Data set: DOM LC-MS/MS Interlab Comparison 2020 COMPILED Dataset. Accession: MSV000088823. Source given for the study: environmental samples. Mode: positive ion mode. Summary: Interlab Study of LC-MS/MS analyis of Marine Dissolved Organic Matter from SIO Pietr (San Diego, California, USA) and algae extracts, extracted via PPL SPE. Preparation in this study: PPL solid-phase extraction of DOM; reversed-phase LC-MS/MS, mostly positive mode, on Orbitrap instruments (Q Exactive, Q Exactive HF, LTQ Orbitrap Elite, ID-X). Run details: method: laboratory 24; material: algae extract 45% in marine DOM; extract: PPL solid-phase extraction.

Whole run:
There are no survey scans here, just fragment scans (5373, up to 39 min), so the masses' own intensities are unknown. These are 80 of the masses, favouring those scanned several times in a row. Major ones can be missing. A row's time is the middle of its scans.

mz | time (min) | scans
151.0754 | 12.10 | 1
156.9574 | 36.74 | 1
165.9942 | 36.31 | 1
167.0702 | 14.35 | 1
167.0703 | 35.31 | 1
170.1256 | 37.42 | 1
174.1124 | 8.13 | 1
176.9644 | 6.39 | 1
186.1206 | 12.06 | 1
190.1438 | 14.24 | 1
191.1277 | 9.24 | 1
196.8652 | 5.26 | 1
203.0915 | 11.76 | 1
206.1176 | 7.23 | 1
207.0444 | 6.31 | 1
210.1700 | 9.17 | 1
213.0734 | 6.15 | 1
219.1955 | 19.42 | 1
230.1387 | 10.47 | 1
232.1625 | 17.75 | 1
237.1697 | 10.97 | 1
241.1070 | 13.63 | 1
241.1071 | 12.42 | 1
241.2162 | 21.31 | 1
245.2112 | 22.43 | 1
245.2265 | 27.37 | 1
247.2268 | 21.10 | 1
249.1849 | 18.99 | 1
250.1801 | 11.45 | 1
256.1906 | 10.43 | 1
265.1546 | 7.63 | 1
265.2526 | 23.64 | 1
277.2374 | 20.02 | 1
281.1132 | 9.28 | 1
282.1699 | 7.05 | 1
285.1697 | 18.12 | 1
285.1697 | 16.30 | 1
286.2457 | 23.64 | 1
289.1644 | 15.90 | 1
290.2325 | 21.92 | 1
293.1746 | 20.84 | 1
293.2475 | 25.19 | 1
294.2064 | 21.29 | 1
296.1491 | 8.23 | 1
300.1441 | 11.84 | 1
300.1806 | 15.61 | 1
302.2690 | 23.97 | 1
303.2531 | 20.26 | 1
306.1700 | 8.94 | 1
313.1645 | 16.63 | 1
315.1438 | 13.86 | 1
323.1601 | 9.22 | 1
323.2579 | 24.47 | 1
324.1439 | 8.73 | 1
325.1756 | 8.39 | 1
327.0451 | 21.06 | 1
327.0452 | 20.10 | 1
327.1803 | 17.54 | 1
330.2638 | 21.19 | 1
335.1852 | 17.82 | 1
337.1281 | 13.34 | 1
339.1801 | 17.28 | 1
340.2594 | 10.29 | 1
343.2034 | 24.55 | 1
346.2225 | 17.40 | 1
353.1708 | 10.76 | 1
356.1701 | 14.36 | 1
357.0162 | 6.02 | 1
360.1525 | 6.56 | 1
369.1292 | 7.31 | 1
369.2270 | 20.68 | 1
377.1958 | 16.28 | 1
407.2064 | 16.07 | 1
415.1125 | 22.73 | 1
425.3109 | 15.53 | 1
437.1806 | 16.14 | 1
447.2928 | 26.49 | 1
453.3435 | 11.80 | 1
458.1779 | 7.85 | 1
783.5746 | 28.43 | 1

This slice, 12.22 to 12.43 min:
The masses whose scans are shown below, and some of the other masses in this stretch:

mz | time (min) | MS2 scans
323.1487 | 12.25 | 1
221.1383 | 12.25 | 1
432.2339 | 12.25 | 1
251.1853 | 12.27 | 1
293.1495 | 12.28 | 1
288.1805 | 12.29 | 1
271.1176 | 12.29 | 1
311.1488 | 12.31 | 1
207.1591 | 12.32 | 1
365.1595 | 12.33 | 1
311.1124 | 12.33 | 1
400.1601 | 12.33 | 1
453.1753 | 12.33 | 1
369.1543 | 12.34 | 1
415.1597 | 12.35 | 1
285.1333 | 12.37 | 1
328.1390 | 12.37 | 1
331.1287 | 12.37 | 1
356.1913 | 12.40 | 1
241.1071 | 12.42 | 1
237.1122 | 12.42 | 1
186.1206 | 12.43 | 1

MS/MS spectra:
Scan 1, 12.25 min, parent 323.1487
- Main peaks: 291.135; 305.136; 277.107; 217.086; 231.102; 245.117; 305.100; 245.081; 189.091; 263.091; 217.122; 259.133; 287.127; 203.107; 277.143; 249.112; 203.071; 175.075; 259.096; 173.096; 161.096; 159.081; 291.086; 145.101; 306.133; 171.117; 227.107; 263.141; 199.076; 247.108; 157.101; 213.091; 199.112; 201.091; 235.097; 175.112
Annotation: C17H23O6+; most likely C17H22O6 as [M+H]+. No structure assigned.
Chance of each structure for C17H22O6 [M+H]+: 0.16 Tetraneurin A, C=C1C(=O)OC2C1CCC(COC(C)=O)C1(O)CCC(=O)C21C; 0.84 other
Peaks: 287.127 C17H19O4+ loss of 2 H2O; 277.143 C16H21O4+ loss of CH2O2; 277.107 C15H17O5+ loss of C2H6O; 263.091 C14H15O5+ loss of C3H8O; 259.133 C16H19O3+ loss of CH2O2 + H2O; 259.096 C15H15O4+; 249.112 C14H17O4+ loss of C3H6O2; 245.117 C15H17O3+ loss of C2H6O3; 245.081 C14H13O4+; 235.097 C13H15O4+ loss of C4H8O2; 231.102 C14H15O3+ loss of C3H8O3; 227.107 C15H15O2+; 217.122 C14H17O2+; 217.086 C13H13O3+; 213.091 C14H13O2+; 203.107 C13H15O2+; 203.071 C12H11O3+; 201.091 C13H13O2+; 199.112 C14H15O+; 189.091 C12H13O2+; 175.112 C12H15O+; 175.075 C11H11O2+; 173.096 C12H13O+; 171.117 C13H15+; 161.096 C11H13O+; 159.081 C11H11O+; 157.101 C12H13+; 145.101 C11H13+

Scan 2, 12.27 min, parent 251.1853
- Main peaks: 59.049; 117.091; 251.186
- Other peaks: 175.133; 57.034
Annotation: [M+H]+ of C12H26O5; a weak lead is Tetrapropylene glycol, CC(O)COC(C)COC(C)COC(C)CO or something close to it.
Chance of each structure for C12H26O5 [M+H]+: 0.26 Tetrapropylene glycol, CC(O)COC(C)COC(C)COC(C)CO; 0.11 CC(O)COCC(C)OC(C)COCC(C)O; 0.63 other
Peaks: 251.186 C12H27O5+ (precursor); 175.133 C9H19O3+ loss of C3H8O2; 117.091 C6H13O2+; 59.049 C3H7O+; 57.034 C3H5O+

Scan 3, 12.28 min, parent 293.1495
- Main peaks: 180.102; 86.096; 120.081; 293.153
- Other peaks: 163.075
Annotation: C15H21N2O4+; most likely C15H20N2O4 as [M+H]+. No structure assigned.
Peaks: 293.153 C15H21N2O4+ (precursor); 180.102 C10H14NO2+; 163.075 C10H11O2+; 120.081 C8H10N+; 86.096 C5H12N+

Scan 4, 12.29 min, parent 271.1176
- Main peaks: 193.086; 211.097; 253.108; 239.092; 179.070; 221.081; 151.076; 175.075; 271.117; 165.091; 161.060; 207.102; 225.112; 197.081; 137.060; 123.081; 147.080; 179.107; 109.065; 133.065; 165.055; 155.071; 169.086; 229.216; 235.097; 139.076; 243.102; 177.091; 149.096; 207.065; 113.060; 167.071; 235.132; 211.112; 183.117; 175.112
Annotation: Composition C13H19O6+; not identified further.
Peaks: 271.117 C13H19O6+ (precursor); 253.108 C13H17O5+ loss of H2O; 239.092 C12H15O5+ loss of CH4O; 235.097 C13H15O4+ loss of 2 H2O; 225.112 C12H17O4+ loss of CH2O2; 221.081 C12H13O4+; 211.097 C11H15O4+ loss of C2H4O2; 207.102 C12H15O3+ loss of CH2O2 + H2O; 207.065 C11H11O4+; 197.081 C10H13O4+ loss of C3H6O2; 193.086 C11H13O3+ loss of C2H6O3; 179.107 C11H15O2+ loss of C2H4O4; 179.070 C10H11O3+ loss of C3H8O3; 177.091 C11H13O2+ loss of C2H6O4; 175.112 C12H15O+ loss of CH4O5; 175.075 C11H11O2+; 169.086 C9H13O3+; 167.071 C9H11O3+; 165.091 C10H13O2+; 165.055 C9H9O3+; 161.060 C10H9O2+; 155.071 C8H11O3+; 151.076 C9H11O2+; 149.096 C10H13O+; 147.080 C10H11O+; 139.076 C8H11O2+; 137.060 C8H9O2+; 133.065 C9H9O+; 123.081 C8H11O+; 113.060 C6H9O2+; 109.065 C7H9O+

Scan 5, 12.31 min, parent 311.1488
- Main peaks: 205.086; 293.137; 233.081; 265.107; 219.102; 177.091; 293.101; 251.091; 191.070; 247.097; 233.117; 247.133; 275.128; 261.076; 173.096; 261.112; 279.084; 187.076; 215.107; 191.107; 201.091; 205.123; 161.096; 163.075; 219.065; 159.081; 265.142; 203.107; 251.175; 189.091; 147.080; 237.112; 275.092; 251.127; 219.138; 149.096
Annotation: C16H23O6+; most likely C16H22O6 as [M+H]+. No structure assigned.
Peaks: 275.128 C16H19O4+ loss of 2 H2O; 265.107 C14H17O5+ loss of C2H6O; 261.112 C15H17O4+; 251.127 C14H19O4+ loss of C2H4O2; 251.091 C13H15O5+ loss of C3H8O; 247.133 C15H19O3+ loss of CH2O2 + H2O; 247.097 C14H15O4+; 237.112 C13H17O4+ loss of C3H6O2; 233.117 C14H17O3+ loss of C2H6O3; 233.081 C13H13O4+; 219.138 C14H19O2+ loss of C2H4O4; 219.102 C13H15O3+ loss of C3H8O3; 215.107 C14H15O2+; 205.123 C13H17O2+; 205.086 C12H13O3+; 203.107 C13H15O2+; 201.091 C13H13O2+; 191.107 C12H15O2+; 191.070 C11H11O3+; 189.091 C12H13O2+; 177.091 C11H13O2+; 173.096 C12H13O+; 163.075 C10H11O2+; 161.096 C11H13O+; 159.081 C11H11O+; 149.096 C10H13O+; 147.080 C10H11O+

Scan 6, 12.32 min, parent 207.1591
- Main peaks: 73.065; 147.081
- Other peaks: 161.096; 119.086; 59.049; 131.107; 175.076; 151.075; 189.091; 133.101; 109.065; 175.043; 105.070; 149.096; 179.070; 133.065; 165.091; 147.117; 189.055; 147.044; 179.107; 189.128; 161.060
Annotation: C10H23O4+; most likely C10H22O4 as [M+H]+. No structure assigned. Class: Organooxygen compounds.
Chance of each structure for C10H22O4 [M+H]+: 0.23 COCC(C)OCC(C)OCC(C)O; 0.03 2-[2-(2-methoxypropoxy)propoxy]propan-1-ol, COC(C)COC(C)COC(C)CO; 0.74 other
Peaks: 131.107 C7H15O2+ loss of C3H8O2; 119.086 C9H11+; 109.065 C7H9O+; 105.070 C8H9+; 73.065 C4H9O+; 59.049 C3H7O+

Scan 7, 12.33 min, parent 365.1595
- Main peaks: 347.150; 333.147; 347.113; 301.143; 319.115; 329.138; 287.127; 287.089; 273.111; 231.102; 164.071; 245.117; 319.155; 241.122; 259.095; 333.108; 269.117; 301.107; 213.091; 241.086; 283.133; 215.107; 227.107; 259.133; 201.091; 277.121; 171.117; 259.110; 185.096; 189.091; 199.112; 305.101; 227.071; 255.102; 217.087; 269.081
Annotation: C19H25O7+; most likely C19H24O7 as [M+H]+. No structure assigned.
Peaks: 347.150 C19H23O6+ loss of H2O; 329.138 C19H21O5+ loss of 2 H2O; 319.155 C18H23O5+ loss of CH2O2; 305.101 C16H17O6+ loss of C3H8O; 301.143 C18H21O4+ loss of CH2O2 + H2O; 301.107 C17H17O5+; 283.133 C18H19O3+; 269.117 C17H17O3+; 269.081 C16H13O4+; 259.133 C16H19O3+; 255.102 C16H15O3+; 245.117 C15H17O3+; 241.122 C16H17O2+; 231.102 C14H15O3+; 227.107 C15H15O2+; 217.087 C13H13O3+; 215.107 C14H15O2+; 213.091 C14H13O2+; 201.091 C13H13O2+; 199.112 C14H15O+; 189.091 C12H13O2+; 185.096 C13H13O+; 171.117 C13H15+

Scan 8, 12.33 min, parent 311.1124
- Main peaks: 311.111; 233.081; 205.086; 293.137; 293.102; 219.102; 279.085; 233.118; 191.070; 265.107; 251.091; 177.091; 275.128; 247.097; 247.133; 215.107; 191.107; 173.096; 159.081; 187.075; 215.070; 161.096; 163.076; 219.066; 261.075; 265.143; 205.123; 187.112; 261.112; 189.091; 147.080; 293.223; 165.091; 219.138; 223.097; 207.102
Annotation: C15H19O7+; most likely C15H18O7 as [M+H]+. No structure assigned.
Peaks: 311.111 C15H19O7+ (precursor); 293.102 C15H17O6+ loss of H2O; 265.107 C14H17O5+ loss of CH2O2; 261.075 C14H13O5+; 251.091 C13H15O5+ loss of C2H4O2; 247.097 C14H15O4+ loss of CH2O2 + H2O; 233.118 C14H17O3+ loss of CH2O4; 233.081 C13H13O4+ loss of C2H6O3; 223.097 C12H15O4+ loss of C3H4O3; 219.102 C13H15O3+ loss of C2H4O4; 219.066 C12H11O4+ loss of C3H8O3; 215.107 C14H15O2+ loss of CH4O5; 215.070 C13H11O3+; 207.102 C12H15O3+; 205.123 C13H17O2+; 205.086 C12H13O3+; 191.107 C12H15O2+; 191.070 C11H11O3+; 189.091 C12H13O2+; 187.112 C13H15O+; 187.075 C12H11O2+; 177.091 C11H13O2+; 173.096 C12H13O+; 165.091 C10H13O2+; 163.076 C10H11O2+; 161.096 C11H13O+; 159.081 C11H11O+; 147.080 C10H11O+

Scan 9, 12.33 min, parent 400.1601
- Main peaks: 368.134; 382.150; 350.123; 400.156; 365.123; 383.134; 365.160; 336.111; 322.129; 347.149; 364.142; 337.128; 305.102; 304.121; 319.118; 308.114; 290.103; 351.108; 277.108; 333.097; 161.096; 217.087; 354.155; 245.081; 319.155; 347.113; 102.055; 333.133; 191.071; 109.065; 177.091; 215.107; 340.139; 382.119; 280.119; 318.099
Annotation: Composition C18H26NO9+; not identified further.
Peaks: 400.156 C18H26NO9+ (precursor); 383.134 C18H23O9+ loss of NH3; 382.150 C18H24NO8+ loss of H2O; 368.134 C17H22NO8+ loss of CH4O; 365.123 C18H21O8+ loss of H2O + NH3; 354.155 C17H24NO7+ loss of CH2O2; 351.108 C17H19O8+; 350.123 C17H20NO7+; 347.113 C18H19O7+ loss of 2 H2O + NH3; 340.139 C16H22NO7+ loss of C2H4O2; 337.128 C17H21O7+ loss of CH5NO2; 333.097 C17H17O7+; 322.129 C16H20NO6+ loss of C2H6O3; 319.118 C17H19O6+; 305.102 C16H17O6+; 290.103 C15H16NO5+; 280.119 C14H18NO5+; 277.108 C15H17O5+; 217.087 C13H13O3+; 215.107 C14H15O2+; 191.071 C11H11O3+; 177.091 C11H13O2+; 161.096 C11H13O+; 109.065 C7H9O+; 102.055 C4H8NO2+

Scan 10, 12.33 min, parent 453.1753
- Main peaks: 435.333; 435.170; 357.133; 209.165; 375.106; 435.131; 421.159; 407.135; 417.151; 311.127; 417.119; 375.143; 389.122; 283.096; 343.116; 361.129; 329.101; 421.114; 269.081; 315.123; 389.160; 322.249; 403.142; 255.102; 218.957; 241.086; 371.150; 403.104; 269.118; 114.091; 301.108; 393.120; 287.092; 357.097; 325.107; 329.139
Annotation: C22H29O10+; most likely C22H28O10 as [M+H]+. No structure assigned.

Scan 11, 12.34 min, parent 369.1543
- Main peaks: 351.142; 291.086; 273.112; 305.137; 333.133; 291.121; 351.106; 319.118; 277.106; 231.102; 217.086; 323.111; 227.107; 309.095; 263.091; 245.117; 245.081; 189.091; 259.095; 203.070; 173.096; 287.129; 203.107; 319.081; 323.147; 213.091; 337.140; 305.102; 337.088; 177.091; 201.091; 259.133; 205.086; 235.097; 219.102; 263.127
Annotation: C18H25O8+; most likely C18H24O8 as [M+H]+. No structure assigned.
Peaks: 333.133 C18H21O6+ loss of 2 H2O; 319.118 C17H19O6+; 305.102 C16H17O6+; 291.086 C15H15O6+; 287.129 C17H19O4+; 273.112 C16H17O4+; 263.127 C15H19O4+; 263.091 C14H15O5+; 259.133 C16H19O3+; 245.117 C15H17O3+; 235.097 C13H15O4+; 231.102 C14H15O3+; 227.107 C15H15O2+; 219.102 C13H15O3+; 217.086 C13H13O3+; 205.086 C12H13O3+; 203.107 C13H15O2+; 203.070 C12H11O3+; 201.091 C13H13O2+; 189.091 C12H13O2+; 177.091 C11H13O2+; 173.096 C12H13O+

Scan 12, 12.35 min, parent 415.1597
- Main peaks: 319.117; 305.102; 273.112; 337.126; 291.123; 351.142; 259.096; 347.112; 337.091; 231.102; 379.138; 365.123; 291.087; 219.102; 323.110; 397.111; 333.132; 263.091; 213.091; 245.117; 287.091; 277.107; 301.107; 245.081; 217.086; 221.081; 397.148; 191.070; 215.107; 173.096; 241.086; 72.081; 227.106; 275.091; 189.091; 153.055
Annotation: C19H27O10+; most likely C19H26O10 as [M+H]+. No structure assigned.
Peaks: 397.148 C19H25O9+ loss of H2O; 379.138 C19H23O8+ loss of 2 H2O; 365.123 C18H21O8+; 347.112 C18H19O7+; 337.091 C16H17O8+; 319.117 C17H19O6+; 305.102 C16H17O6+; 301.107 C17H17O5+; 291.123 C16H19O5+; 287.091 C16H15O5+; 277.107 C15H17O5+; 273.112 C16H17O4+; 263.091 C14H15O5+; 245.117 C15H17O3+; 231.102 C14H15O3+; 227.106 C15H15O2+; 221.081 C12H13O4+; 219.102 C13H15O3+; 217.086 C13H13O3+; 215.107 C14H15O2+; 213.091 C14H13O2+; 191.070 C11H11O3+; 189.091 C12H13O2+; 173.096 C12H13O+; 153.055 C8H9O3+

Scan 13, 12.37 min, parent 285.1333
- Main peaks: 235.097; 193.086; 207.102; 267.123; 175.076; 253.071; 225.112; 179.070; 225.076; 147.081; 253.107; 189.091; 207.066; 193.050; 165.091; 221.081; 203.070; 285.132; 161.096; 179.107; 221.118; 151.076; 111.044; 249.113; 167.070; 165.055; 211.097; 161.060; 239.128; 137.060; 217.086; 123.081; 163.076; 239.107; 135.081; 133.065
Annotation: C14H21O6+; most likely C14H20O6 as [M+H]+. No structure assigned.
Peaks: 285.132 C14H21O6+ (precursor); 267.123 C14H19O5+ loss of H2O; 253.107 C13H17O5+ loss of CH4O; 249.113 C14H17O4+ loss of 2 H2O; 239.128 C13H19O4+ loss of CH2O2; 235.097 C13H15O4+; 225.112 C12H17O4+ loss of C2H4O2; 225.076 C11H13O5+ loss of C3H8O; 221.118 C13H17O3+ loss of CH2O2 + H2O; 221.081 C12H13O4+; 217.086 C13H13O3+; 211.097 C11H15O4+ loss of C3H6O2; 207.102 C12H15O3+ loss of C2H6O3; 207.066 C11H11O4+; 203.070 C12H11O3+; 193.086 C11H13O3+ loss of C3H8O3; 189.091 C12H13O2+; 179.107 C11H15O2+; 179.070 C10H11O3+; 175.076 C11H11O2+; 167.070 C9H11O3+; 165.091 C10H13O2+; 165.055 C9H9O3+; 163.076 C10H11O2+; 161.096 C11H13O+; 151.076 C9H11O2+; 147.081 C10H11O+; 137.060 C8H9O2+; 135.081 C9H11O+; 133.065 C9H9O+; 123.081 C8H11O+; 111.044 C6H7O2+

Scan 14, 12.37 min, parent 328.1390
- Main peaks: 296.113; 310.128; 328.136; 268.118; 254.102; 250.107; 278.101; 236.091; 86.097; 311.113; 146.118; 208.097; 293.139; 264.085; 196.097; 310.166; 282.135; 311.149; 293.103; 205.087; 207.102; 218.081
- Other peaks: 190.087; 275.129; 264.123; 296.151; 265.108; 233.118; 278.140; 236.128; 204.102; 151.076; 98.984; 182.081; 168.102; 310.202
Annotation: Elutes with scan 8, and together they fit one molecule, C15H18O7, as [M+H]+ there and [M+NH4]+ here. That would make the ion C15H22NO7+.
Peaks: 328.136 C15H22NO7+ (precursor); 311.113 C15H19O7+ loss of NH3; 310.128 C15H20NO6+ loss of H2O; 296.113 C14H18NO6+ loss of CH4O; 293.103 C15H17O6+ loss of H2O + NH3; 268.118 C13H18NO5+ loss of C2H4O2; 265.108 C14H17O5+ loss of CH5NO2; 264.123 C14H18NO4+ loss of CH2O2 + H2O; 254.102 C12H16NO5+ loss of C3H6O2; 250.107 C13H16NO4+ loss of C2H6O3; 236.128 C13H18NO3+ loss of C2H4O4; 236.091 C12H14NO4+ loss of C3H8O3; 233.118 C14H17O3+ loss of CH5NO4; 218.081 C12H12NO3+; 208.097 C11H14NO3+; 207.102 C12H15O3+; 205.087 C12H13O3+; 204.102 C12H14NO2+; 196.097 C10H14NO3+; 190.087 C11H12NO2+; 182.081 C9H12NO3+; 168.102 C9H14NO2+; 151.076 C9H11O2+; 146.118 C7H16NO2+; 86.097 C5H12N+

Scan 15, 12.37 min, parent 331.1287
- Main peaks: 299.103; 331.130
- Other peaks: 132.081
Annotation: Losses from the precursor: CH4O to 299.103. Ranked ion formulas (unconfirmed): C17H19N2O5+, score 0.58. The first would be C17H18N2O5 as [M+H]+. Under C17H19N2O5+: fragment formulas: 299.103 C16H15N2O4+, 132.081 C9H10N+. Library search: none.

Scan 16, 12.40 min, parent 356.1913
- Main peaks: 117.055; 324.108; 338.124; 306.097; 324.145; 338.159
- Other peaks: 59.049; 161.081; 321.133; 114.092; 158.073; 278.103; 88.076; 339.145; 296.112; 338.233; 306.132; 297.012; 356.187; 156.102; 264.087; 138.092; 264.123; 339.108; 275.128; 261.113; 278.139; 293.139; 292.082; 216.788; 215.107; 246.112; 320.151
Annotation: C14H30NO9+; most likely C14H26O9 as [M+NH4]+. No structure assigned.
Chance of each structure for C14H26O9 [M+NH4]+: 0.07 COC(=O)COCCOCCOCCOCCOCC(=O)OC; 0.05 O=C(O)CCOCCOCCOCCOCCOCCC(=O)O; 0.88 other
Peaks: 161.081 C7H13O4+; 156.102 C8H14NO2+; 117.055 C5H9O3+; 59.049 C3H7O+

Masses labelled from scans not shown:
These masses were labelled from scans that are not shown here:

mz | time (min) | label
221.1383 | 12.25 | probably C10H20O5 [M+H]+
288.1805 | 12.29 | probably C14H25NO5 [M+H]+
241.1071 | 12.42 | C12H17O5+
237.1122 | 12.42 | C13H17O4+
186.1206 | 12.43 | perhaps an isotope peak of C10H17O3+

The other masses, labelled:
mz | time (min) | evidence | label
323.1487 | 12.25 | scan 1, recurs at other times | probably C17H22O6 [M+H]+ (perhaps background, or a peak's tail)
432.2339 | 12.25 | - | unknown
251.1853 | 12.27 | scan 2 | tentatively Tetrapropylene glycol or an isomer, C12H26O5 [M+H]+, usually a lab contaminant
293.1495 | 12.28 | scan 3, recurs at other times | probably C15H20N2O4 [M+H]+ (perhaps background, or a peak's tail)
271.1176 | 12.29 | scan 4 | C13H19O6+
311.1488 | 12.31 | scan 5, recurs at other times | probably C16H22O6 [M+H]+ (perhaps background, or a peak's tail)
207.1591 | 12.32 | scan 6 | probably C10H22O4 [M+H]+
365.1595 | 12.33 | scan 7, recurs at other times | probably C19H24O7 [M+H]+ (perhaps background, or a peak's tail)
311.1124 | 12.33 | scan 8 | probably C15H18O7 [M+H]+
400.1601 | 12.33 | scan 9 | C18H26NO9+
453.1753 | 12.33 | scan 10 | probably C22H28O10 [M+H]+
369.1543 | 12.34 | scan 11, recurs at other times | probably C18H24O8 [M+H]+ (perhaps background, or a peak's tail)
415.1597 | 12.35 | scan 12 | probably C19H26O10 [M+H]+
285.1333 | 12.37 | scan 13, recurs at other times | probably C14H20O6 [M+H]+ (perhaps background, or a peak's tail)
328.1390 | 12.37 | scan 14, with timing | probably [M+NH4]+ of the molecule that gives 311.1124 (C15H18O7)
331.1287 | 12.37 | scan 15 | unknown
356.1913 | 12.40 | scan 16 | probably C14H26O9 [M+NH4]+

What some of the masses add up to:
- At 12.33 min, 2 masses probably come from one molecule, C15H18O7: 311.1124 [M+H]+ and 328.1390 [M+NH4]+.